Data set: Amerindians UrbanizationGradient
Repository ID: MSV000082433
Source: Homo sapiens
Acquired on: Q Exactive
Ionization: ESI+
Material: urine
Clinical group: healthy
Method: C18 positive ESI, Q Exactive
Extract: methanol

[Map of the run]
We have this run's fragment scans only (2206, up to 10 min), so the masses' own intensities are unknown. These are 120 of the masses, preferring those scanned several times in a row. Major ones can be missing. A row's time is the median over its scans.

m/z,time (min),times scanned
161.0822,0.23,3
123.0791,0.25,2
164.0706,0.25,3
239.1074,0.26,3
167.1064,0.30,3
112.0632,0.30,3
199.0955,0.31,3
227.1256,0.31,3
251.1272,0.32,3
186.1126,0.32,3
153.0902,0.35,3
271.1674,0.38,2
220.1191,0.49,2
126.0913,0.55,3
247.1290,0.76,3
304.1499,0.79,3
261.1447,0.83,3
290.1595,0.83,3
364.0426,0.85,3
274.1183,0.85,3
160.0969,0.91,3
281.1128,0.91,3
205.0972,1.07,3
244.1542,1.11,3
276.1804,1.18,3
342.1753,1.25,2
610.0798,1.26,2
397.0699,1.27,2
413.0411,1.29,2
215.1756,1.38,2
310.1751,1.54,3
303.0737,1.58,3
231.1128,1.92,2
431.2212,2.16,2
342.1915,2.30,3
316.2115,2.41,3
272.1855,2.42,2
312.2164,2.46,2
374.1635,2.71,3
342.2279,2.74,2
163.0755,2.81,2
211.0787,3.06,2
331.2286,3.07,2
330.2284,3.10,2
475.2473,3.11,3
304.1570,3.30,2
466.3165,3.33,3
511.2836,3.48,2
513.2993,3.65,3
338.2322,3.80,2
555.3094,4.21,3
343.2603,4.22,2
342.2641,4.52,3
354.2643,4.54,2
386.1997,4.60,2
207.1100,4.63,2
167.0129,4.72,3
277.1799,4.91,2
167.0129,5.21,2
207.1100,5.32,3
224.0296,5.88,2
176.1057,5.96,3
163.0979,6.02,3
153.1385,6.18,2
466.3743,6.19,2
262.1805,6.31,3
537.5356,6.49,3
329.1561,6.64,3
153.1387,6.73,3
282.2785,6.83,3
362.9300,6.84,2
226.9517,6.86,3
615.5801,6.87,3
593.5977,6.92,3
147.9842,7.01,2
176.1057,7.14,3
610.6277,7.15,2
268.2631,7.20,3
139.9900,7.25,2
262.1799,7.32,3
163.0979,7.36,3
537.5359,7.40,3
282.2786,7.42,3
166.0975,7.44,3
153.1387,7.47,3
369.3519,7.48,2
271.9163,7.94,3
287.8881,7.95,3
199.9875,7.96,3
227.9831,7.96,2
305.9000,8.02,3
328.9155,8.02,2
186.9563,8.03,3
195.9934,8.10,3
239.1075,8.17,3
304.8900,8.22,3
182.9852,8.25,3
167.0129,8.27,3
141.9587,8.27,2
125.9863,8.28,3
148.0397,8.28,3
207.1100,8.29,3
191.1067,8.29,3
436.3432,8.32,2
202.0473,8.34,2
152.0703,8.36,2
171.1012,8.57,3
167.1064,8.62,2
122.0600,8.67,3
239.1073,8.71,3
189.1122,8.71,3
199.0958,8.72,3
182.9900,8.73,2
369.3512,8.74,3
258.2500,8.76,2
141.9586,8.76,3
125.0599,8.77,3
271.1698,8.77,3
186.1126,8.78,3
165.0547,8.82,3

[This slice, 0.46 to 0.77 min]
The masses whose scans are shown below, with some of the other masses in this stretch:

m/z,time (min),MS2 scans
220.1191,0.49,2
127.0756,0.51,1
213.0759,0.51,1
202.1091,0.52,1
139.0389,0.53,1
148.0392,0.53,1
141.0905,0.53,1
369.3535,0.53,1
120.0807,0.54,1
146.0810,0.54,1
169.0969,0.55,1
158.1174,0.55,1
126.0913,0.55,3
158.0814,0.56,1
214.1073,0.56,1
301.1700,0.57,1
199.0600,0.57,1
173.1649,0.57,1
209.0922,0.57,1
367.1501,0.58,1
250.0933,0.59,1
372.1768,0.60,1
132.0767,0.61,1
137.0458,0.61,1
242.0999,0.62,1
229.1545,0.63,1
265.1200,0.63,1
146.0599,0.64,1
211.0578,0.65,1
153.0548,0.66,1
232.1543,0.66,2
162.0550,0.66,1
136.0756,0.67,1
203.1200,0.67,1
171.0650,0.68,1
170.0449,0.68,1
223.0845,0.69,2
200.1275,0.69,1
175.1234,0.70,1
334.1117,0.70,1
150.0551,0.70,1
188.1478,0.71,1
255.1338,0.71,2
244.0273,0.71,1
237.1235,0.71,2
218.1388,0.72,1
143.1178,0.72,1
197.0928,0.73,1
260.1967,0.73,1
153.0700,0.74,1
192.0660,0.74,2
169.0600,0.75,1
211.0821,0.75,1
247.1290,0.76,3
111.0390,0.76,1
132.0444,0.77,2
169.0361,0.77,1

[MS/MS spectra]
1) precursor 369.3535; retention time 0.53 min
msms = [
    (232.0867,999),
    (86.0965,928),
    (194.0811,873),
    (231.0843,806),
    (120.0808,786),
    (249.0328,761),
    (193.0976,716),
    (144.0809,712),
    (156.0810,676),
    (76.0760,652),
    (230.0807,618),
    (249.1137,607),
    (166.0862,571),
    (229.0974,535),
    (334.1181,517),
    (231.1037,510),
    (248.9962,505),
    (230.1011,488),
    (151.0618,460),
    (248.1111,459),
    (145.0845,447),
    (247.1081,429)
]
By mass alone: 156.0810 C11H10N+, 144.0809 C10H10N+, 120.0808 C8H10N+, 86.0965 C5H12N+, 76.0760 C3H10NO+. Often a marker: 120.0808 (phenylalanine immonium); isomers are possible.

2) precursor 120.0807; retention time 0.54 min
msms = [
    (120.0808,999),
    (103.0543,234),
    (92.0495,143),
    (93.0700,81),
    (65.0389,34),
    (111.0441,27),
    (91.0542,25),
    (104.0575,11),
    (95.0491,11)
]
The ion is C8H10N+. Estimated probability 1.00.
Assigned peaks:
- 65.0389: C5H5+ (loss of C3H5N)
- 91.0542: C7H7+ (loss of CH3N)
- 92.0495: C6H6N+ (loss of C2H4)
- 93.0700: C7H9+ (loss of HCN)
- 103.0543: C8H7+ (loss of NH3)
- 120.0808: precursor

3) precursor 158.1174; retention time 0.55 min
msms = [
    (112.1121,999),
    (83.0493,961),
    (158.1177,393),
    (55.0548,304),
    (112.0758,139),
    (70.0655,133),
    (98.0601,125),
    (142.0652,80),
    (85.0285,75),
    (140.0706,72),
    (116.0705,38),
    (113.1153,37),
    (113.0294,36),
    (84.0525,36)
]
Ion C8H16NO2+, likely [M+H]+ of C8H15NO2; structure open. Estimated probability 0.96.
Assigned peaks:
- 55.0548: C4H7+
- 70.0655: C4H8N+ (loss of C4H8O2)
- 83.0493: C5H7O+ (loss of C3H9NO)
- 85.0285: C4H5O2+ (loss of C4H11N)
- 98.0601: C5H8NO+ (loss of C3H8O)
- 112.0758: C6H10NO+ (loss of C2H6O)
- 112.1121: C7H14N+ (loss of CH2O2)
- 158.1177: precursor

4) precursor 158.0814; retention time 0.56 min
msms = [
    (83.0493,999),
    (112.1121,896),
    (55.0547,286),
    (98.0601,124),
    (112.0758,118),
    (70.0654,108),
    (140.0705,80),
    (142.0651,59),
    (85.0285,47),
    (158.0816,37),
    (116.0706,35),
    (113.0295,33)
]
Ion C7H12NO3+, likely [M+H]+ of C7H11NO3; structure open. Estimated probability 0.88.
Assigned peaks:
- 55.0547: C4H7+
- 70.0654: C4H8N+ (loss of C3H4O3)
- 83.0493: C5H7O+ (loss of C2H5NO2)
- 85.0285: C4H5O2+ (loss of C3H7NO)
- 98.0601: C5H8NO+ (loss of C2H4O2)
- 112.0758: C6H10NO+ (loss of CH2O2)
- 140.0705: C7H10NO2+ (loss of H2O)
- 158.0816: precursor
Chance of each structure for C7H11NO3 [M+H]+:
- Tiglylglycine, CC=C(C)C(=O)NCC(=O)O: 0.17
- CC(C)=CC(=O)NCC(=O)O: 0.07
- none of these: 0.76

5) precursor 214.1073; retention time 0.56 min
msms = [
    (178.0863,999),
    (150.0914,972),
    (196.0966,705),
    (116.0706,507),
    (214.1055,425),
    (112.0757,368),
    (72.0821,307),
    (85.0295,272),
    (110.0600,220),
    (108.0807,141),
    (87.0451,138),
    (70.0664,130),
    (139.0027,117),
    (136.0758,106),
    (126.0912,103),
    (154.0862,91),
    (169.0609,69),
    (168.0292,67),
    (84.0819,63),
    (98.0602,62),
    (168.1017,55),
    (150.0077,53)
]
The ion is C10H16NO4+. Estimated probability 1.00.
Assigned peaks:
- 87.0451: C4H7O2+
- 98.0602: C5H8NO+
- 108.0807: C7H10N+
- 110.0600: C6H8NO+
- 112.0757: C6H10NO+
- 116.0706: C5H10NO2+ (loss of C5H6O2)
- 126.0912: C7H12NO+ (loss of C3H4O3)
- 136.0758: C8H10NO+ (loss of C2H6O3)
- 150.0914: C9H12NO+ (loss of CH2O2 + H2O)
- 154.0862: C8H12NO2+ (loss of C2H4O2)
- 168.1017: C9H14NO2+ (loss of CH2O2)
- 178.0863: C10H12NO2+ (loss of 2 H2O)
- 196.0966: C10H14NO3+ (loss of H2O)
- 214.1055: precursor

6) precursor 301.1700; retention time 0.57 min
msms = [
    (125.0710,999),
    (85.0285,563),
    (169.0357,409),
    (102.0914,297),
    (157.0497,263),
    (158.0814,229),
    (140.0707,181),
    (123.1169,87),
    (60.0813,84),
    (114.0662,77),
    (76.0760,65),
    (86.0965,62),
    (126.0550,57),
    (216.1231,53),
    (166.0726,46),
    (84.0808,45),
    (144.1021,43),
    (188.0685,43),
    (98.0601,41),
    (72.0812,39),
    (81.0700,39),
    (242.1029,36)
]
By mass alone: 123.1169 C9H15+, 86.0965 C5H12N+, 85.0285 C4H5O2+, 76.0760 C3H10NO+, 60.0813 C3H10N+. Often a marker: 85.0285 (the acylcarnitine marker); isomers are possible.

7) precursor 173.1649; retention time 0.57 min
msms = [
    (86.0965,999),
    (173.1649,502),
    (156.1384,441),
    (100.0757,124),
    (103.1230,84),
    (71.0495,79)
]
Ion C9H21N2O+, likely [M+H]+ of C9H20N2O; structure open. Estimated probability 0.99. Class: Carboximidic acids and derivatives.
Assigned peaks:
- 71.0495: C4H7O+
- 86.0965: C5H12N+ (loss of C4H9NO)
- 100.0757: C5H10NO+ (loss of C4H11N)
- 103.1230: C5H15N2+ (loss of C4H6O)
- 156.1384: C9H18NO+ (loss of NH3)
- 173.1649: precursor
Chance of each structure for C9H20N2O [M+H]+:
- N-(5-aminopentyl)butanamide, CCCC(=O)NCCCCCN (in silico): 0.11
- N-(5-aminopentyl)-2-methylpropanamide, CC(C)C(=O)NCCCCCN: 0.05
- none of these: 0.84

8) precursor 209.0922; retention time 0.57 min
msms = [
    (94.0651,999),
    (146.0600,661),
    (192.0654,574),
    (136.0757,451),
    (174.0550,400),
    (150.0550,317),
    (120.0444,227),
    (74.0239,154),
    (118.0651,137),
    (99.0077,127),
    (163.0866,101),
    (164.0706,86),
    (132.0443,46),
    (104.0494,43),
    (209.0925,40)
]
[M+H]+ of Kynurenine (C10H12N2O3); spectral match. Nc1ccccc1C(=O)CC(N)C(=O)O. Compound class: Organic oxygen compounds > Organooxygen compounds.
Assigned peaks:
- 74.0239: C2H4NO2+
- 94.0651: C6H8N+ (piece *c1ccccc1N)
- 99.0077: C4H3O3+
- 104.0494: C7H6N+
- 118.0651: C8H8N+ (loss of C2H5NO3)
- 120.0444: C7H6NO+ (piece *C(=O)c1ccccc1N)
- 132.0443: C8H6NO+ (loss of C2H7NO2)
- 136.0757: C8H10NO+ (piece *CC(=O)c1ccccc1N)
- 146.0600: C9H8NO+ (loss of CH5NO2)
- 150.0550: C8H8NO2+ (loss of C2H5NO)
- 163.0866: C9H11N2O+ (loss of CH2O2)
- 164.0706: C9H10NO2+ (loss of CH3NO)
- 174.0550: C10H8NO2+ (loss of H2O + NH3)
- 192.0654: C10H10NO3+ (loss of NH3)
- 209.0925: precursor

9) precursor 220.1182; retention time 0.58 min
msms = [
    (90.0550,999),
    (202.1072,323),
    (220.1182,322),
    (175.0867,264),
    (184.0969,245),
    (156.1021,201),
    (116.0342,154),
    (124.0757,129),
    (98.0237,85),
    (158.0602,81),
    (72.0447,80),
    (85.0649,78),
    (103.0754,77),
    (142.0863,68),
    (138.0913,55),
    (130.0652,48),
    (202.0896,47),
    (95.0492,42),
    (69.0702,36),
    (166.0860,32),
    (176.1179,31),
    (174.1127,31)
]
Putatively pantothenic acid (C9H17NO5, [M+H]+): CC(C)(CO)C(O)C(=O)NCCC(=O)O. Class: Organic oxygen compounds > Organooxygen compounds.
Assigned peaks:
- 69.0702: C5H9+
- 72.0447: C3H6NO+
- 85.0649: C5H9O+
- 90.0550: C3H8NO2+
- 95.0492: C6H7O+
- 98.0237: C4H4NO2+
- 103.0754: C5H11O2+ (piece *C(O)C(C)(C)CO)
- 116.0342: C4H6NO3+ (piece *C(=O)NCCC(=O)O)
- 124.0757: C7H10NO+
- 142.0863: C7H12NO2+ (loss of C2H6O3)
- 156.1021: C8H14NO2+ (loss of CH2O2 + H2O)
- 166.0860: C9H12NO2+ (loss of 3 H2O)
- 174.1127: C8H16NO3+ (loss of CH2O2)
- 184.0969: C9H14NO3+ (loss of 2 H2O)
- 202.1072: C9H16NO4+ (loss of H2O)
- 220.1182: precursor

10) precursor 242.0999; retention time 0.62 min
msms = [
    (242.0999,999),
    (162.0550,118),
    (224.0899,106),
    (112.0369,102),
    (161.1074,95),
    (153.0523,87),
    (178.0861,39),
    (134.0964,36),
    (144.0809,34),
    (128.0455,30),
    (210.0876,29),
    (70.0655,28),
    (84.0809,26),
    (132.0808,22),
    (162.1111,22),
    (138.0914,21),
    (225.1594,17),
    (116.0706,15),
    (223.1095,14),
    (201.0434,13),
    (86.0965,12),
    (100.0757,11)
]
Ion C9H17NNaO5+, likely [M+Na]+ of C9H17NO5; structure open.

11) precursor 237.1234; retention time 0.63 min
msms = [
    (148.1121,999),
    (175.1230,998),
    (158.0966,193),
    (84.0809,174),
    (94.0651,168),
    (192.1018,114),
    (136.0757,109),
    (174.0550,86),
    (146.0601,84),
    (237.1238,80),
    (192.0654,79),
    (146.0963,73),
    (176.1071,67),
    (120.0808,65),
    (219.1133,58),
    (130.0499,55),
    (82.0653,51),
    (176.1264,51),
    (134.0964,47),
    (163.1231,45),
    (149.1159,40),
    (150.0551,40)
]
The ion is C12H17N2O3+. Estimated probability 1.00.
Assigned peaks:
- 82.0653: C5H8N+
- 84.0809: C5H10N+
- 94.0651: C6H8N+
- 120.0808: C8H10N+
- 130.0499: C5H8NO3+
- 134.0964: C9H12N+
- 136.0757: C8H10NO+
- 146.0601: C9H8NO+ (loss of C3H9NO2)
- 146.0963: C10H12N+ (loss of C2H5NO3)
- 148.1121: C10H14N+ (loss of C2H3NO3)
- 158.0966: C11H12N+ (loss of CH5NO3)
- 163.1231: C10H15N2+ (loss of C2H2O3)
- 174.0550: C10H8NO2+
- 175.1230: C11H15N2+ (loss of CH2O3)
- 176.1071: C11H14NO+ (loss of CH3NO2)
- 192.0654: C10H10NO3+ (loss of C2H7N)
- 192.1018: C11H14NO2+ (loss of CH3NO)
- 219.1133: C12H15N2O2+ (loss of H2O)
- 237.1238: precursor
Chance of each structure for C12H18N2O4 [M+H-H2O]+:
- pyrraline, NC(CCCCn1c(C=O)ccc1CO)C(=O)O: 0.25
- none of these: 0.75

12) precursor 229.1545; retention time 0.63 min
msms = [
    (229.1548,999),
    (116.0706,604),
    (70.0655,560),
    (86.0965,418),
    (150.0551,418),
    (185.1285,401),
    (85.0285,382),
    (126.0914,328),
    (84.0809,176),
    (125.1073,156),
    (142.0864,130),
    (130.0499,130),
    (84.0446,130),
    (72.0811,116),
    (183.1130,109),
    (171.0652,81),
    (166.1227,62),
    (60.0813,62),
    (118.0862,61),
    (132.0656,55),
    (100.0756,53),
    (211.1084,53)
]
Ion C11H21N2O3+, likely [M+H]+ of C11H20N2O3; structure open. Estimated probability 0.93. Class: Carboxylic acids and derivatives.
Assigned peaks:
- 60.0813: C3H10N+
- 70.0655: C4H8N+
- 72.0811: C4H10N+
- 84.0446: C4H6NO+
- 84.0809: C5H10N+
- 85.0285: C4H5O2+
- 86.0965: C5H12N+
- 100.0756: C5H10NO+
- 116.0706: C5H10NO2+
- 118.0862: C5H12NO2+
- 125.1073: C7H13N2+
- 126.0914: C7H12NO+
- 130.0499: C5H8NO3+ (loss of C6H13N)
- 132.0656: C5H10NO3+ (loss of C6H11N)
- 142.0864: C7H12NO2+ (loss of C4H9NO)
- 166.1227: C10H16NO+ (loss of CH5NO2)
- 183.1130: C9H15N2O2+ (loss of C2H6O)
- 185.1285: C9H17N2O2+ (loss of C2H4O)
- 229.1548: precursor

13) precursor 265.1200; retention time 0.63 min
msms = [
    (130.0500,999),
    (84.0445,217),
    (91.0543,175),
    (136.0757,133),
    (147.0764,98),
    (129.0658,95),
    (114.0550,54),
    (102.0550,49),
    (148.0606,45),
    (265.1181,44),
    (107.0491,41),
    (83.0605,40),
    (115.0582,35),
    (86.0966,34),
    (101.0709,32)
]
Best structure, with high confidence: Phenylacetylglutamine, NC(=O)CCC(NC(=O)Cc1ccccc1)C(=O)O (C13H16N2O4, [M+H]+). Estimated probability 0.94. Class: Carboxylic acids and derivatives.
Assigned peaks:
- 83.0605: C4H7N2+
- 84.0445: C4H6NO+
- 91.0543: C7H7+ benzyl/tropylium
- 102.0550: C4H8NO2+
- 107.0491: C7H7O+
- 114.0550: C5H8NO2+
- 129.0658: C5H9N2O2+
- 130.0500: C5H8NO3+ (piece *C(CCC(N)=O)C(=O)O)
- 136.0757: C8H10NO+ (piece *NC(=O)Cc1ccccc1)
- 147.0764: C5H11N2O3+ (piece *NC(CCC(N)=O)C(=O)O)
- 148.0606: C5H10NO4+
- 265.1181: precursor
Chance of each structure for C13H16N2O4 [M+H]+:
- Phenylacetylglutamine, NC(=O)CCC(NC(=O)Cc1ccccc1)C(=O)O: 0.94
- none of these: 0.06

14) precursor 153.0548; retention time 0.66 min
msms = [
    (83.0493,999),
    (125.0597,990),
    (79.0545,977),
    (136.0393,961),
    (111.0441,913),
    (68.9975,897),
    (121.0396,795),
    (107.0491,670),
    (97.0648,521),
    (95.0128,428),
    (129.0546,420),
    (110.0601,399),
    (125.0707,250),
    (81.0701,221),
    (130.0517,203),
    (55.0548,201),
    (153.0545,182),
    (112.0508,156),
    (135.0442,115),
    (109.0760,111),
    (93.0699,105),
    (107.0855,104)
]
The ion is C8H9O3+. Estimated probability 1.00.
Assigned peaks:
- 55.0548: C4H7+ (loss of C4H2O3)
- 68.9975: C3HO2+ (loss of C5H8O)
- 79.0545: C6H7+ (loss of C2H2O3)
- 81.0701: C6H9+ (loss of C2O3)
- 83.0493: C5H7O+ (loss of C3H2O2)
- 95.0128: C5H3O2+ (loss of C3H6O)
- 97.0648: C6H9O+ (loss of C2O2)
- 107.0491: C7H7O+ (loss of CH2O2)
- 111.0441: C6H7O2+ (loss of C2H2O)
- 125.0597: C7H9O2+ (loss of CO)
- 135.0442: C8H7O2+ (loss of H2O)
- 153.0545: precursor

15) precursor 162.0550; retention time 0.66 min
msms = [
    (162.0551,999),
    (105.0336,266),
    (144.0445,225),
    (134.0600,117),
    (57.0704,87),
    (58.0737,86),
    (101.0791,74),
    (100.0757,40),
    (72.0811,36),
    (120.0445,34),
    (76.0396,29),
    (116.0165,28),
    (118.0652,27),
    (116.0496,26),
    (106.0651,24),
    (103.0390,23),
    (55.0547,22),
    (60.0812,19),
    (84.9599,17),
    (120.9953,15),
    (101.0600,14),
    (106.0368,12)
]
The ion is C9H8NO2+. Estimated probability 0.99.
Assigned peaks:
- 105.0336: C7H5O+ (loss of C2H3NO)
- 106.0651: C7H8N+ (loss of C2O2)
- 116.0496: C8H6N+ (loss of CH2O2)
- 118.0652: C8H8N+ (loss of CO2)
- 120.0445: C7H6NO+ (loss of C2H2O)
- 134.0600: C8H8NO+ (loss of CO)
- 144.0445: C9H6NO+ (loss of H2O)
- 162.0551: precursor

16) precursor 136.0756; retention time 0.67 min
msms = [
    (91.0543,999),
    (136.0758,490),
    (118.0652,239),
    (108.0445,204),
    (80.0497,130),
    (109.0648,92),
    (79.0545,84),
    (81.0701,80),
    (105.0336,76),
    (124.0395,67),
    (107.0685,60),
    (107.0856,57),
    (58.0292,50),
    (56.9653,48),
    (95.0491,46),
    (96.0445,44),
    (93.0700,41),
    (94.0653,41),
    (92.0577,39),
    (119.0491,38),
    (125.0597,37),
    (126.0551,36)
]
The ion is C8H10NO+. Estimated probability 1.00.
Assigned peaks:
- 58.0292: C2H4NO+ (loss of C6H6)
- 79.0545: C6H7+ (loss of C2H3NO)
- 80.0497: C5H6N+ (loss of C3H4O)
- 81.0701: C6H9+ (loss of C2HNO)
- 91.0543: C7H7+ (loss of CH3NO)
- 93.0700: C7H9+ (loss of HNCO)
- 94.0653: C6H8N+ (loss of C2H2O)
- 95.0491: C6H7O+ (loss of C2H3N)
- 96.0445: C5H6NO+ (loss of C3H4)
- 105.0336: C7H5O+ (loss of CH5N)
- 108.0445: C6H6NO+ (loss of C2H4)
- 109.0648: C7H9O+ (loss of HCN)
- 118.0652: C8H8N+ (loss of H2O)
- 136.0758: precursor

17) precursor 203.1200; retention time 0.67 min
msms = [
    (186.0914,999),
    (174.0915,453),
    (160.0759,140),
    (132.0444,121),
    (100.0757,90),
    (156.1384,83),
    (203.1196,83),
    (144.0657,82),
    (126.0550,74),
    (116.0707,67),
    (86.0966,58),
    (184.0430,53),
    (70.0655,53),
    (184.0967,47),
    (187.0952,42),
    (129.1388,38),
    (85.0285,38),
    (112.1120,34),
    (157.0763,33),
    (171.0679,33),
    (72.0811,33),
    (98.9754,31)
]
Tentative composition C9H19N2OS+. This scan alone may not settle the call.

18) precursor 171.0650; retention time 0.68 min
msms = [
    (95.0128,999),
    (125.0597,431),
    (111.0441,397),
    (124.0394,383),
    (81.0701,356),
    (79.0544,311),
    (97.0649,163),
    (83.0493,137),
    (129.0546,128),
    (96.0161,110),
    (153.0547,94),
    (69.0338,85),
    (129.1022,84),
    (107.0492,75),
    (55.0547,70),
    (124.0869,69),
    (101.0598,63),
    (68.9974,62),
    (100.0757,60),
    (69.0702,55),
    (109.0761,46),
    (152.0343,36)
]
Ion C8H11O4+, likely [M+H]+ of C8H10O4; structure open. Estimated probability 0.90.
Assigned peaks:
- 55.0547: C4H7+
- 68.9974: C3HO2+
- 69.0338: C4H5O+
- 69.0702: C5H9+
- 79.0544: C6H7+ (loss of C2H4O4)
- 81.0701: C6H9+ (loss of C2H2O4)
- 83.0493: C5H7O+ (loss of C3H4O3)
- 95.0128: C5H3O2+ (loss of C3H8O2)
- 97.0649: C6H9O+ (loss of C2H2O3)
- 101.0598: C5H9O2+ (loss of C3H2O2)
- 107.0492: C7H7O+ (loss of CH2O2 + H2O)
- 111.0441: C6H7O2+ (loss of C2H4O2)
- 125.0597: C7H9O2+ (loss of CH2O2)
- 129.0546: C6H9O3+ (loss of C2H2O)
- 153.0547: C8H9O3+ (loss of H2O)

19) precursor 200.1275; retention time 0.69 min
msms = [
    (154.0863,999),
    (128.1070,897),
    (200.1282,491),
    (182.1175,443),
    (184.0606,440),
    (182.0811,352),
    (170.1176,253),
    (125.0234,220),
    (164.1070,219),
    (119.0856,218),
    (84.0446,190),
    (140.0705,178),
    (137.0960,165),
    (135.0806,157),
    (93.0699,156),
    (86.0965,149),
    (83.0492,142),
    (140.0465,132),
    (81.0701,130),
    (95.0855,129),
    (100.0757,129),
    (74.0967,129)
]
The ion is C10H18NO3+. Estimated probability 0.99.
Assigned peaks:
- 74.0967: C4H12N+
- 81.0701: C6H9+
- 83.0492: C5H7O+
- 84.0446: C4H6NO+
- 86.0965: C5H12N+
- 93.0699: C7H9+
- 95.0855: C7H11+
- 100.0757: C5H10NO+
- 119.0856: C9H11+
- 128.1070: C7H14NO+ (loss of C3H4O2)
- 135.0806: C9H11O+
- 137.0960: C9H13O+ (loss of CH5NO2)
- 140.0465: C7H8O3+•
- 140.0705: C7H10NO2+ (loss of C3H8O)
- 154.0863: C8H12NO2+ (loss of C2H6O)
- 164.1070: C10H14NO+ (loss of 2 H2O)
- 170.1176: C9H16NO2+ (loss of CH2O)
- 182.1175: C10H16NO2+ (loss of H2O)
- 200.1282: precursor

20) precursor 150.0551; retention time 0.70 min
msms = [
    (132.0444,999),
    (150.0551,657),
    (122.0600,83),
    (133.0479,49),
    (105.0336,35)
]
The ion is C8H8NO2+. Estimated probability 1.00.
Assigned peaks:
- 122.0600: C7H8NO+ (loss of CO)
- 132.0444: C8H6NO+ (loss of H2O)
- 150.0551: precursor

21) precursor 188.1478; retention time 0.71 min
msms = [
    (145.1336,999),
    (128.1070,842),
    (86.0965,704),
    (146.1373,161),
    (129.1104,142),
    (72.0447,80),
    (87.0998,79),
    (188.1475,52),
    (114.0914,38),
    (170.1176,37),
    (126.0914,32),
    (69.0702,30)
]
Best structure, with high confidence: N-(5-acetamidopentyl)acetamide, CC(=O)NCCCCCNC(C)=O (C9H18N2O2, [M+H]+). Estimated probability 0.92. Class: Carboxylic acids and derivatives. The selected precursor is its M+1 isotope peak.

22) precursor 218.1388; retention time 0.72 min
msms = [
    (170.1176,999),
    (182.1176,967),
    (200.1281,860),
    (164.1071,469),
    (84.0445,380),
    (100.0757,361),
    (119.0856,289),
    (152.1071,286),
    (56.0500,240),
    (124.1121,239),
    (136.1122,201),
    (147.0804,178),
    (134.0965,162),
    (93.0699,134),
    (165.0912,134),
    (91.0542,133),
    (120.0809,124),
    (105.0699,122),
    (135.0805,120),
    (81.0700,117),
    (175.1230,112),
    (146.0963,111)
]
The ion is C10H20NO4+. Estimated probability 1.00.
Assigned peaks:
- 56.0500: C3H6N+
- 81.0700: C6H9+
- 84.0445: C4H6NO+
- 91.0542: C7H7+
- 93.0699: C7H9+
- 100.0757: C5H10NO+
- 105.0699: C8H9+
- 119.0856: C9H11+
- 120.0809: C8H10N+
- 124.1121: C8H14N+ (loss of C2H6O4)
- 134.0965: C9H12N+
- 135.0805: C9H11O+
- 136.1122: C9H14N+
- 146.0963: C10H12N+
- 147.0804: C10H11O+
- 152.1071: C9H14NO+
- 164.1071: C10H14NO+ (loss of 3 H2O)
- 165.0912: C10H13O2+ (loss of 2 H2O + NH3)
- 170.1176: C9H16NO2+ (loss of CH4O2)
- 182.1176: C10H16NO2+ (loss of 2 H2O)
- 200.1281: C10H18NO3+ (loss of H2O)

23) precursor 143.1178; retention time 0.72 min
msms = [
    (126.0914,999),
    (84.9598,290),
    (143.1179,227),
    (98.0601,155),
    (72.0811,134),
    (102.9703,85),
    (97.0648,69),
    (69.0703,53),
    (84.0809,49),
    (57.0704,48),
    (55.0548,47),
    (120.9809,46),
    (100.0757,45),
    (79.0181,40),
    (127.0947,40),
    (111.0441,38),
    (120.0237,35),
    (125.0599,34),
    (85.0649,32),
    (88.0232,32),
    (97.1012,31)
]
The ion is C7H15N2O+. Estimated probability 1.00.
Assigned peaks:
- 55.0548: C4H7+ (loss of C3H8N2O)
- 57.0704: C4H9+ (loss of C3H6N2O)
- 69.0703: C5H9+ (loss of C2H6N2O)
- 72.0811: C4H10N+ (loss of C3H5NO)
- 84.0809: C5H10N+ (loss of C2H5NO)
- 97.0648: C6H9O+ (loss of CH6N2)
- 98.0601: C5H8NO+ (loss of C2H7N)
- 100.0757: C5H10NO+ (loss of C2H5N)
- 126.0914: C7H12NO+ (loss of NH3)
- 143.1179: precursor

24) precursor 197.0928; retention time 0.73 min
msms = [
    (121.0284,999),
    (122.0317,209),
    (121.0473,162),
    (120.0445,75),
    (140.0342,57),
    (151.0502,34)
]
Ion C9H13N2O3+, likely [M+H]+ of C9H12N2O3; structure open. This scan alone may not settle the call. Estimated probability 0.75.
Assigned peaks:
- 120.0445: C7H6NO+ (loss of C2H7NO2)
- 121.0284: C7H5O2+ (loss of C2H8N2O)
- 140.0342: C6H6NO3+ (loss of C3H7N)

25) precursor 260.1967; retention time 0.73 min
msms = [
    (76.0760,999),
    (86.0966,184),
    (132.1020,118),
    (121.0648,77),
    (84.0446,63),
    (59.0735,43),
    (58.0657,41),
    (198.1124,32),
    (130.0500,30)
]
Tentative composition C12H26N3O3+. Estimated probability 0.51.
Assigned peaks:
- 58.0657: C3H8N+
- 76.0760: C3H10NO+
- 84.0446: C4H6NO+
- 86.0966: C5H12N+
- 121.0648: C8H9O+
- 132.1020: C6H14NO2+

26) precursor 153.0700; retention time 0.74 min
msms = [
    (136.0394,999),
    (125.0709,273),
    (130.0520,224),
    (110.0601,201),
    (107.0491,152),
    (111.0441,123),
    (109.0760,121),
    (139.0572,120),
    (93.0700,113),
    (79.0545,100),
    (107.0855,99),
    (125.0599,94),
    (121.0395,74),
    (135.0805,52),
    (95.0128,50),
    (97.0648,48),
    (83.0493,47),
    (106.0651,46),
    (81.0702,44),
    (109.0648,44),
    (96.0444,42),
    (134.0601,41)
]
Not annotated.

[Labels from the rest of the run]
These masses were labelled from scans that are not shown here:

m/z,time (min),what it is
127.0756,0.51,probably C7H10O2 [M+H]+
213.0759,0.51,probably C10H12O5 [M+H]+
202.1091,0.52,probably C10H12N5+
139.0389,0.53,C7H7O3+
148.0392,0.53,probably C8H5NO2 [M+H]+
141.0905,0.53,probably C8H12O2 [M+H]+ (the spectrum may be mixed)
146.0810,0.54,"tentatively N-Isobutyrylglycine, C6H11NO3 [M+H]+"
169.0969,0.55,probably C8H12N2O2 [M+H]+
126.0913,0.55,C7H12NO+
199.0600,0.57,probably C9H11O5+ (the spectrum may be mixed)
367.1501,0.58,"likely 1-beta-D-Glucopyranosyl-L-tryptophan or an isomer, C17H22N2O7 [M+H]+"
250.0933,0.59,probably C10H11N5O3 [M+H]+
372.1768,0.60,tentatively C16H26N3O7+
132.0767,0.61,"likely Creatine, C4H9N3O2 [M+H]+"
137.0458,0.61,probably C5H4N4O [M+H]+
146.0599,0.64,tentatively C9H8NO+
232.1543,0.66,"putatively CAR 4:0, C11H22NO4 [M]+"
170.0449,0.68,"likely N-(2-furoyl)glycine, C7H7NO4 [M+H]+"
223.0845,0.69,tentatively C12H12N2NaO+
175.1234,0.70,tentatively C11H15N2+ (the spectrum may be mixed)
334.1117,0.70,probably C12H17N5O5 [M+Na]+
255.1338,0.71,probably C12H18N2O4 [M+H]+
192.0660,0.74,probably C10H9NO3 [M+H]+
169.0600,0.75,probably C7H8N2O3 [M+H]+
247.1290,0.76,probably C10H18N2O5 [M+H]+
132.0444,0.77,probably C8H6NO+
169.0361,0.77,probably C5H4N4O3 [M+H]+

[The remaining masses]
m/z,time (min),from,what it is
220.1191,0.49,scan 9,"putatively pantothenic acid, C9H17NO5 [M+H]+"
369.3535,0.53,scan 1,not assigned
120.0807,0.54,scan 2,C8H10N+
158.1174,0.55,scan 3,probably C8H15NO2 [M+H]+
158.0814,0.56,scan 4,probably C7H11NO3 [M+H]+
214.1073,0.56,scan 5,C10H16NO4+
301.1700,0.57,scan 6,not assigned
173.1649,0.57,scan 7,probably C9H20N2O [M+H]+
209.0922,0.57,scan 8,"putatively Kynurenine, C10H12N2O3 [M+H]+"
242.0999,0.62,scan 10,probably C9H17NO5 [M+Na]+
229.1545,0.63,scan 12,probably C11H20N2O3 [M+H]+
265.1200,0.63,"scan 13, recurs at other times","Phenylacetylglutamine, C13H16N2O4 [M+H]+ (perhaps background, or a peak's tail)"
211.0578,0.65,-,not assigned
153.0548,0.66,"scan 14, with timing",probably [M+H-H2O]+ of the molecule that gives 171.0650 (C8H10O4)
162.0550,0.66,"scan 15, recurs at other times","C9H8NO2+ (perhaps background, or a peak's tail)"
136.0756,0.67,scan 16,C8H10NO+
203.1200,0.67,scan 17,tentatively C9H19N2OS+
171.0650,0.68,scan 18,probably C8H10O4 [M+H]+
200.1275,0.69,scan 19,C10H18NO3+
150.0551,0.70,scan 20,C8H8NO2+
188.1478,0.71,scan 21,perhaps an isotope peak of C9H19N2O2+
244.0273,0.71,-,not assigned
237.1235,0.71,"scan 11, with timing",probably [M+H-H2O]+ of the molecule that gives 255.1338 (C12H18N2O4)
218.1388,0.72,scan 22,C10H20NO4+
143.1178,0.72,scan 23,C7H15N2O+
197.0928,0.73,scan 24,probably C9H12N2O3 [M+H]+
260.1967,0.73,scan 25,tentatively C12H26N3O3+
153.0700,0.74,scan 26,not assigned
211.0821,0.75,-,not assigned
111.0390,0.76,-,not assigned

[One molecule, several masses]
- At 0.68 min, 2 masses probably come from one molecule, C8H10O4: 171.0650 [M+H]+ and 153.0548 [M+H-H2O]+.
- At 0.71 min, 2 masses probably come from one molecule, C12H18N2O4: 255.1338 [M+H]+ and 237.1235 [M+H-H2O]+.